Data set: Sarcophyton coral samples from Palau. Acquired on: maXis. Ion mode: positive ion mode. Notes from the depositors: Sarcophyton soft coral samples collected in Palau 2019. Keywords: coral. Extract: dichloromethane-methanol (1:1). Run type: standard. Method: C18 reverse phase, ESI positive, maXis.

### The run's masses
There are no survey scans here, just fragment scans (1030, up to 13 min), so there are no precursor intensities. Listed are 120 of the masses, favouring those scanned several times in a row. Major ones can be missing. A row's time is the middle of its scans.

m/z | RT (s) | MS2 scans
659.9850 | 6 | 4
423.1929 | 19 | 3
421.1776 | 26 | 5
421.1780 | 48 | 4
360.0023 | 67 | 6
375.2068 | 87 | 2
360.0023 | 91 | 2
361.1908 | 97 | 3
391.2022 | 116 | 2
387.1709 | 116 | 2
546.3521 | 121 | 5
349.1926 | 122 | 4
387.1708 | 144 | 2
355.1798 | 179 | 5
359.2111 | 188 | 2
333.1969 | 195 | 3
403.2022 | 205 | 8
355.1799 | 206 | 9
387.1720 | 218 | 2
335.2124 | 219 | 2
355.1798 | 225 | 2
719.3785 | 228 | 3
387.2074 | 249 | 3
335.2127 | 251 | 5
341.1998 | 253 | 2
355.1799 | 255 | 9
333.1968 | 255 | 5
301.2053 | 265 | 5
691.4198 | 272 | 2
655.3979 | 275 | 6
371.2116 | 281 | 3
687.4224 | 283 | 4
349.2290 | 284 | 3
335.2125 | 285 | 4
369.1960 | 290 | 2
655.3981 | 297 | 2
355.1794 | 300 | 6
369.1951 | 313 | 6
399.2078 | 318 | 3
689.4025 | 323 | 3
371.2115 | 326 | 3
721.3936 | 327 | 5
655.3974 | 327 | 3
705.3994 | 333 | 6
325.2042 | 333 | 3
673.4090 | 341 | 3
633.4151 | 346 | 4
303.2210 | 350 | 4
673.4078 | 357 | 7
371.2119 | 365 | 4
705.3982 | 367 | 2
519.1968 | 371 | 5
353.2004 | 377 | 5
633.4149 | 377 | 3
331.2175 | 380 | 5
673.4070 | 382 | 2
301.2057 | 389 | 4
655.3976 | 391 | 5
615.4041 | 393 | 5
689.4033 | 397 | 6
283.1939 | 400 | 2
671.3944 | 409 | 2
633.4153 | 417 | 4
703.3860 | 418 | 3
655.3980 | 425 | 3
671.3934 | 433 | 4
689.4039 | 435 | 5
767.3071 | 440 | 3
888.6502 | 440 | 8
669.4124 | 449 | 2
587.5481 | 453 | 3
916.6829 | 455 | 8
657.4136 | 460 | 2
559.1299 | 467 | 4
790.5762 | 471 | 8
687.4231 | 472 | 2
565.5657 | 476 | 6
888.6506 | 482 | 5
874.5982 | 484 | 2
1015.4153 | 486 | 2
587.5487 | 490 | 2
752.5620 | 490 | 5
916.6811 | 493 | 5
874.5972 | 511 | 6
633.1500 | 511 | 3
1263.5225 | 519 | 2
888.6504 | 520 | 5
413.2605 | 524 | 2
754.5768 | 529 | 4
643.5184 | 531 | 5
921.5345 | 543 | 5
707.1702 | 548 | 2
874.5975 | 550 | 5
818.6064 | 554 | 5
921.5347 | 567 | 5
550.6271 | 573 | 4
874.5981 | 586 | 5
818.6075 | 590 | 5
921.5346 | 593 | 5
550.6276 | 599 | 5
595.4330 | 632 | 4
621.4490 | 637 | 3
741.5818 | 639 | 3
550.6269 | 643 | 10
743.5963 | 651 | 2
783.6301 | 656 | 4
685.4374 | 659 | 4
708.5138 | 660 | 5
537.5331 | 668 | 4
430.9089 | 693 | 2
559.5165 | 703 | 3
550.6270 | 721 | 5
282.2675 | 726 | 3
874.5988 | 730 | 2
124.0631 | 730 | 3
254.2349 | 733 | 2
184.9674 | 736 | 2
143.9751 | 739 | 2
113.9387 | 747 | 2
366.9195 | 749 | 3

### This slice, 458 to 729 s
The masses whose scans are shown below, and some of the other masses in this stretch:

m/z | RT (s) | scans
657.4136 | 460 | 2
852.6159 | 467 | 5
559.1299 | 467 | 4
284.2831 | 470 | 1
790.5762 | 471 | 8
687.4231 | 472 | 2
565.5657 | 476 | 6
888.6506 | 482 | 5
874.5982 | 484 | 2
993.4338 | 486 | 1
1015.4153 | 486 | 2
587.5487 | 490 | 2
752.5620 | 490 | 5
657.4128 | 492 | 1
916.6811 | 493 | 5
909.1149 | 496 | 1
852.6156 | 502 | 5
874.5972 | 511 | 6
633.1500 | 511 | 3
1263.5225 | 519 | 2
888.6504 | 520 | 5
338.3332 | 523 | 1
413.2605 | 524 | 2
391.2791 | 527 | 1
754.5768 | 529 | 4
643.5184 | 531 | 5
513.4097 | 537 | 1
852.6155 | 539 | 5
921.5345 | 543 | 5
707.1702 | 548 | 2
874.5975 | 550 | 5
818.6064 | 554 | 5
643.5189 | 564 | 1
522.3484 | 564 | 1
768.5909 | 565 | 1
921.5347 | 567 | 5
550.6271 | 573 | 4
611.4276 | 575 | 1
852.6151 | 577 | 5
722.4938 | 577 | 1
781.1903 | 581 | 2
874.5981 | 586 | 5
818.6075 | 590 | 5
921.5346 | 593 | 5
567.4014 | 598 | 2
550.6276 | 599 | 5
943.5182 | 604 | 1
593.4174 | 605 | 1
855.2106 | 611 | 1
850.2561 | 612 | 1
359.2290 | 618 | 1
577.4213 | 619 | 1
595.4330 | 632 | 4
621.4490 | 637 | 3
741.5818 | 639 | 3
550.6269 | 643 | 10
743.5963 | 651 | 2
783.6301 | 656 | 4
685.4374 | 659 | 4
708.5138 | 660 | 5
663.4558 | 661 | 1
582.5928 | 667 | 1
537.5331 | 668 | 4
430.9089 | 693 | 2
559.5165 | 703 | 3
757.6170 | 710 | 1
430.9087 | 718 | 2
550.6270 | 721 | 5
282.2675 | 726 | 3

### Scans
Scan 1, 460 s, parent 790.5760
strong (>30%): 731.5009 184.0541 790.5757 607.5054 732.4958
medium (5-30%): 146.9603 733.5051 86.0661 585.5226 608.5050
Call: Ion formula probably C46H81NO7P+. This spectrum alone may not be enough to confirm it.
Peak formulas, by exact mass: 585.5226: C39H69O3+; 607.5054: C34H72O6P+; 608.5050: C40H66NO3+; 731.5009: C43H72O7P+ (C3H9N lost); 732.4958: C42H71NO7P+ (C4H10 lost); 790.5757: C46H81NO7P+ precursor

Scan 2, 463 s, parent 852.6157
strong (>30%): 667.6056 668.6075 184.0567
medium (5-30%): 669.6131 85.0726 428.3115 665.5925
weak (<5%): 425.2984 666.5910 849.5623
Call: Ion formula probably C48H87NO9P+.

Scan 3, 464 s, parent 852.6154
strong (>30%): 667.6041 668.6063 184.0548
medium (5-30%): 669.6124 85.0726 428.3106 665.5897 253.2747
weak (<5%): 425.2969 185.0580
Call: Ion formula probably C48H87NO9P+.

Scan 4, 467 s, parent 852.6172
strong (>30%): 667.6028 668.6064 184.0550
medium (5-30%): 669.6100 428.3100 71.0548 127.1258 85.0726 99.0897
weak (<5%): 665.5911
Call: Ion formula probably C48H87NO9P+.

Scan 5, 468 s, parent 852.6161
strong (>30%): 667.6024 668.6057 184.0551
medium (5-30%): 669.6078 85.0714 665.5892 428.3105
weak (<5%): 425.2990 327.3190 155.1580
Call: Ion formula probably C48H87NO9P+.

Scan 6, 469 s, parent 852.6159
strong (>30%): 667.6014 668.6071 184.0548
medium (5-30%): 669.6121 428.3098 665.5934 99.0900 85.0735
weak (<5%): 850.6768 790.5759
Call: Ion formula probably C48H87NO9P+.
Peak formulas, by exact mass: 667.6014: C45H79O3+; 790.5759: C46H81NO7P+ (C2H6O2 lost)

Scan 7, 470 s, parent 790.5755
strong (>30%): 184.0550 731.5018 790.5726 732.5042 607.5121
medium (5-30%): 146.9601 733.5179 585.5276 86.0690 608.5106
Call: Ion formula probably C46H81NO7P+. This spectrum alone may not be enough to confirm it.

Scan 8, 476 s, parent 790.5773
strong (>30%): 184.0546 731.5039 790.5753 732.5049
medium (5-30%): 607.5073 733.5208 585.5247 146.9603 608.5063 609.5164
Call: Ion formula probably C46H81NO7P+. This spectrum alone may not be enough to confirm it.

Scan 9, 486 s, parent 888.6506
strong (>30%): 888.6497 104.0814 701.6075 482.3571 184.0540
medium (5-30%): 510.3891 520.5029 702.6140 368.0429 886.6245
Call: Small ions: 104.0814 C3H10N3O+. Formula: undetermined. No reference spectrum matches.

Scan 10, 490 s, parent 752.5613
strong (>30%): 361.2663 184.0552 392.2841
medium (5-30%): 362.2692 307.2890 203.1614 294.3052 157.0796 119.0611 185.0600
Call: Ion formula probably C43H79NO7P+. This scan alone may not settle the call.

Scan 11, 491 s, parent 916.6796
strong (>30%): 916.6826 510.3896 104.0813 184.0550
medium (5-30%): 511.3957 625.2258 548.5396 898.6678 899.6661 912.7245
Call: Neutral losses: H2O to 898.6678. Small ions: 104.0813 C3H10N3O+. Formula: undetermined. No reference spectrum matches.

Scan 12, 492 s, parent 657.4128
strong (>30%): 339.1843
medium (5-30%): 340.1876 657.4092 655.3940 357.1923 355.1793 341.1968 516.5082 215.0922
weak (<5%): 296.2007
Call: Tentative formulas, best first: C37H57N2O8+ 0.21. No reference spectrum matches.

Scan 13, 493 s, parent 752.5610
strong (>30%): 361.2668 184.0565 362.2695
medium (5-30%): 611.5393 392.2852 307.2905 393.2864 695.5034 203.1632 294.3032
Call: Tentatively the lipid PE O-38:5 (C43H78NO7P, [M+H]+). This scan alone may not settle the call.
Peak formulas, by exact mass: 203.1632: C11H23O3+; 393.2864: C23H39NO4+•; 611.5393: C41H71O3+

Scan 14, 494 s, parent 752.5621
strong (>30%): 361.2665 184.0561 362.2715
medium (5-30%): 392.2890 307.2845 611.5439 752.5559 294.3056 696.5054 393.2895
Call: Ion formula probably C43H79NO7P+. This scan alone may not settle the call.

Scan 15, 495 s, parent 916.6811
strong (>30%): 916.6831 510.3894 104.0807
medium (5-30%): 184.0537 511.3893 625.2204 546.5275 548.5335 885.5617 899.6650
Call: Formula: undetermined. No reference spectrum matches.

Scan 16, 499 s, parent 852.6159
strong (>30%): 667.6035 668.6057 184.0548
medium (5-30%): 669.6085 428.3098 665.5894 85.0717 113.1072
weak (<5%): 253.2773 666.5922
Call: Ion formula probably C48H87NO9P+.
Peak formulas, by exact mass: 667.6035: C45H79O3+

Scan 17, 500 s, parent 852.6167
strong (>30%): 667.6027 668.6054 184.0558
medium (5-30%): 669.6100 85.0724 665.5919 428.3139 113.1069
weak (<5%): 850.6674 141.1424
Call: Ion formula probably C48H87NO9P+.

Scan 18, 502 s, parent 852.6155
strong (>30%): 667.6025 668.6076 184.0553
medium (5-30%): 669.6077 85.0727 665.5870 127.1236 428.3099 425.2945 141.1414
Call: Ion formula probably C48H87NO9P+.
Peak formulas, by exact mass: 665.5870: C45H77O3+; 667.6025: C45H79O3+; 668.6076: C45H80O3+•

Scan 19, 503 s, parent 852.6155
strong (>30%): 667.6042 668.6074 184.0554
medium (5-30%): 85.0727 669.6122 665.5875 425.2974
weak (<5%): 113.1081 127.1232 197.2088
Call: Ion formula probably C48H87NO9P+.

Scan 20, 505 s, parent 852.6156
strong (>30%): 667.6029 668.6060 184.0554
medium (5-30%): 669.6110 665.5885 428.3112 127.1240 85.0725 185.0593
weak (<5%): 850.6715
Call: Ion formula probably C48H87NO9P+.

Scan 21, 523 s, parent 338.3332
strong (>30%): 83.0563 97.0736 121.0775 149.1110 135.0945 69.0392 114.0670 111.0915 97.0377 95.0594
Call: Small ions: 111.0915 C6H11N2+. Formula: undetermined. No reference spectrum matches.

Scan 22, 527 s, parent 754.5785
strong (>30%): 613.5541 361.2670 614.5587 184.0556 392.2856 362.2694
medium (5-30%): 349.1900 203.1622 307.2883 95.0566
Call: Ion formula probably C43H81NO7P+.

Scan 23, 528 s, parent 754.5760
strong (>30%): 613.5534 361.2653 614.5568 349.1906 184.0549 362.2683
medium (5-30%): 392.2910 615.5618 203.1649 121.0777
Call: Ion formula probably C43H81NO7P+.
Peak formulas, by exact mass: 203.1649: C11H23O3+; 392.2910: C20H43NO4P+; 613.5534: C41H73O3+

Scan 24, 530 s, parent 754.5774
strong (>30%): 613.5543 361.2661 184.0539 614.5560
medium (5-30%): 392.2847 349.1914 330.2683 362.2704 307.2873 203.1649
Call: Ion formula probably C43H81NO7P+.
Peak formulas, by exact mass: 203.1649: C11H23O3+; 349.1914: C20H30O3P+; 613.5543: C41H73O3+

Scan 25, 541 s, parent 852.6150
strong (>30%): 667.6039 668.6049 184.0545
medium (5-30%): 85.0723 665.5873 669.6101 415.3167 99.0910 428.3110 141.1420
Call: Ion formula probably C48H87NO9P+.
Peak formulas, by exact mass: 665.5873: C45H77O3+; 667.6039: C45H79O3+

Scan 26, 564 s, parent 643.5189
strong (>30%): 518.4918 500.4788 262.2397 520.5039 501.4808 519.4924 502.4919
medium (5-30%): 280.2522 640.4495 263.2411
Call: Ion formula probably C36H72N2O5P+. Another ion of the same compound would help confirm this.

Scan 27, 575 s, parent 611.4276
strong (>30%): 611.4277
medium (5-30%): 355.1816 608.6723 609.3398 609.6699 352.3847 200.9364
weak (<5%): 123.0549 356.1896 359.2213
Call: Small ions: 123.0549 C6H7N2O+. Formula: undetermined. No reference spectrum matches.

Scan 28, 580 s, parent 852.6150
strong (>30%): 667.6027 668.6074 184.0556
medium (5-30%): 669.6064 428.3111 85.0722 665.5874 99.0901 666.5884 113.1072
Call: Ion formula probably C48H87NO9P+.

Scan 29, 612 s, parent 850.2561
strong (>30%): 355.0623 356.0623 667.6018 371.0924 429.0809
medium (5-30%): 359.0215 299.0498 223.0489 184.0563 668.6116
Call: Ion formula probably C42H44NO18+. Another ion of the same compound would help confirm this.
Peak formulas, by exact mass: 371.0924: C23H15O5+; 429.0809: C21H17O10+

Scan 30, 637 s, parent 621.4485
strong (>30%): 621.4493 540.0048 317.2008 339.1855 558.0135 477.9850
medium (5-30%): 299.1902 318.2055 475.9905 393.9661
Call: Formula: undetermined. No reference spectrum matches.

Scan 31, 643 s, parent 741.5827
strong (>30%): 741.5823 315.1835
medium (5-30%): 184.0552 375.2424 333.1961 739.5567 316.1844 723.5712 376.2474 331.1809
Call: Neutral losses: H2O to 723.5712. Formula: undetermined. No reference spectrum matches.

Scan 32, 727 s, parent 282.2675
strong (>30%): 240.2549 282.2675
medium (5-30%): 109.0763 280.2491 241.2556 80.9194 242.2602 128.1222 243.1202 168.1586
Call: Small ions: 109.0763 C6H9N2+. Formula: undetermined. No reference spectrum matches.

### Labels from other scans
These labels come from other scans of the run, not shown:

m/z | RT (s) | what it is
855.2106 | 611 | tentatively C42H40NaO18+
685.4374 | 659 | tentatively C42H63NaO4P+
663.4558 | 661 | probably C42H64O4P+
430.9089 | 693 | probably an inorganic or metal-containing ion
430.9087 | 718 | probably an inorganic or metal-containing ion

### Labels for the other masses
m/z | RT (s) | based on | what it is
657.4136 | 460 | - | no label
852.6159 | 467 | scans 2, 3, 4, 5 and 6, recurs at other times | tentatively C48H87NO9P+ (perhaps background, or a peak's tail)
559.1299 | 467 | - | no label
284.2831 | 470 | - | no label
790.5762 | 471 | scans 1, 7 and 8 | tentatively C46H81NO7P+
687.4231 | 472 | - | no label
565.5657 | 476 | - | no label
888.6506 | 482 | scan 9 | no label
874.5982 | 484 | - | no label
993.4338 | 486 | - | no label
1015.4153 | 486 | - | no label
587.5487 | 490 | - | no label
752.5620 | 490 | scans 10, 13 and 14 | tentatively PE O-38:5, C43H78NO7P [M+H]+
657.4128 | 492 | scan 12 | no label
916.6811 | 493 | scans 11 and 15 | no label
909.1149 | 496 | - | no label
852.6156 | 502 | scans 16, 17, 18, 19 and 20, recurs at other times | tentatively C48H87NO9P+ (perhaps background, or a peak's tail)
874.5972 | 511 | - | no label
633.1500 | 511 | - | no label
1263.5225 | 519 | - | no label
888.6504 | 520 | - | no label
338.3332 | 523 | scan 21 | no label
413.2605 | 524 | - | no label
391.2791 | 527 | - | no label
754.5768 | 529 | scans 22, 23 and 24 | tentatively C43H81NO7P+
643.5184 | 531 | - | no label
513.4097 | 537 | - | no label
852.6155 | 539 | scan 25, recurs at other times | tentatively C48H87NO9P+ (perhaps background, or a peak's tail)
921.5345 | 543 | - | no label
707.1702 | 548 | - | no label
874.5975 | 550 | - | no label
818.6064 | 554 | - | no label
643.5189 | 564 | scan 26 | tentatively C36H72N2O5P+
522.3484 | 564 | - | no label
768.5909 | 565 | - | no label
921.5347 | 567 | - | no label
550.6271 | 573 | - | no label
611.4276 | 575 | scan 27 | no label
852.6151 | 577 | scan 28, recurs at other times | tentatively C48H87NO9P+ (perhaps background, or a peak's tail)
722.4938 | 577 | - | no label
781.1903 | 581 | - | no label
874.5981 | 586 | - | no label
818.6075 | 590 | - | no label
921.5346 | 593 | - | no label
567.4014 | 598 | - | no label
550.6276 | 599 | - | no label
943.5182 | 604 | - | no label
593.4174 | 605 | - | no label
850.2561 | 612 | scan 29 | tentatively C42H44NO18+
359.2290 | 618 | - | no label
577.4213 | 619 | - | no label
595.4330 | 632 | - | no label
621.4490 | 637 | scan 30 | no label
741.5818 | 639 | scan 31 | no label
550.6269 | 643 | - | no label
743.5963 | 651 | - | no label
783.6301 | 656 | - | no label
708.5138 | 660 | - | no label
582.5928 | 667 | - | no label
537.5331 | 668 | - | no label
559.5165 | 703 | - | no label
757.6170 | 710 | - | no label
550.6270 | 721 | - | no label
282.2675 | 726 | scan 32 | no label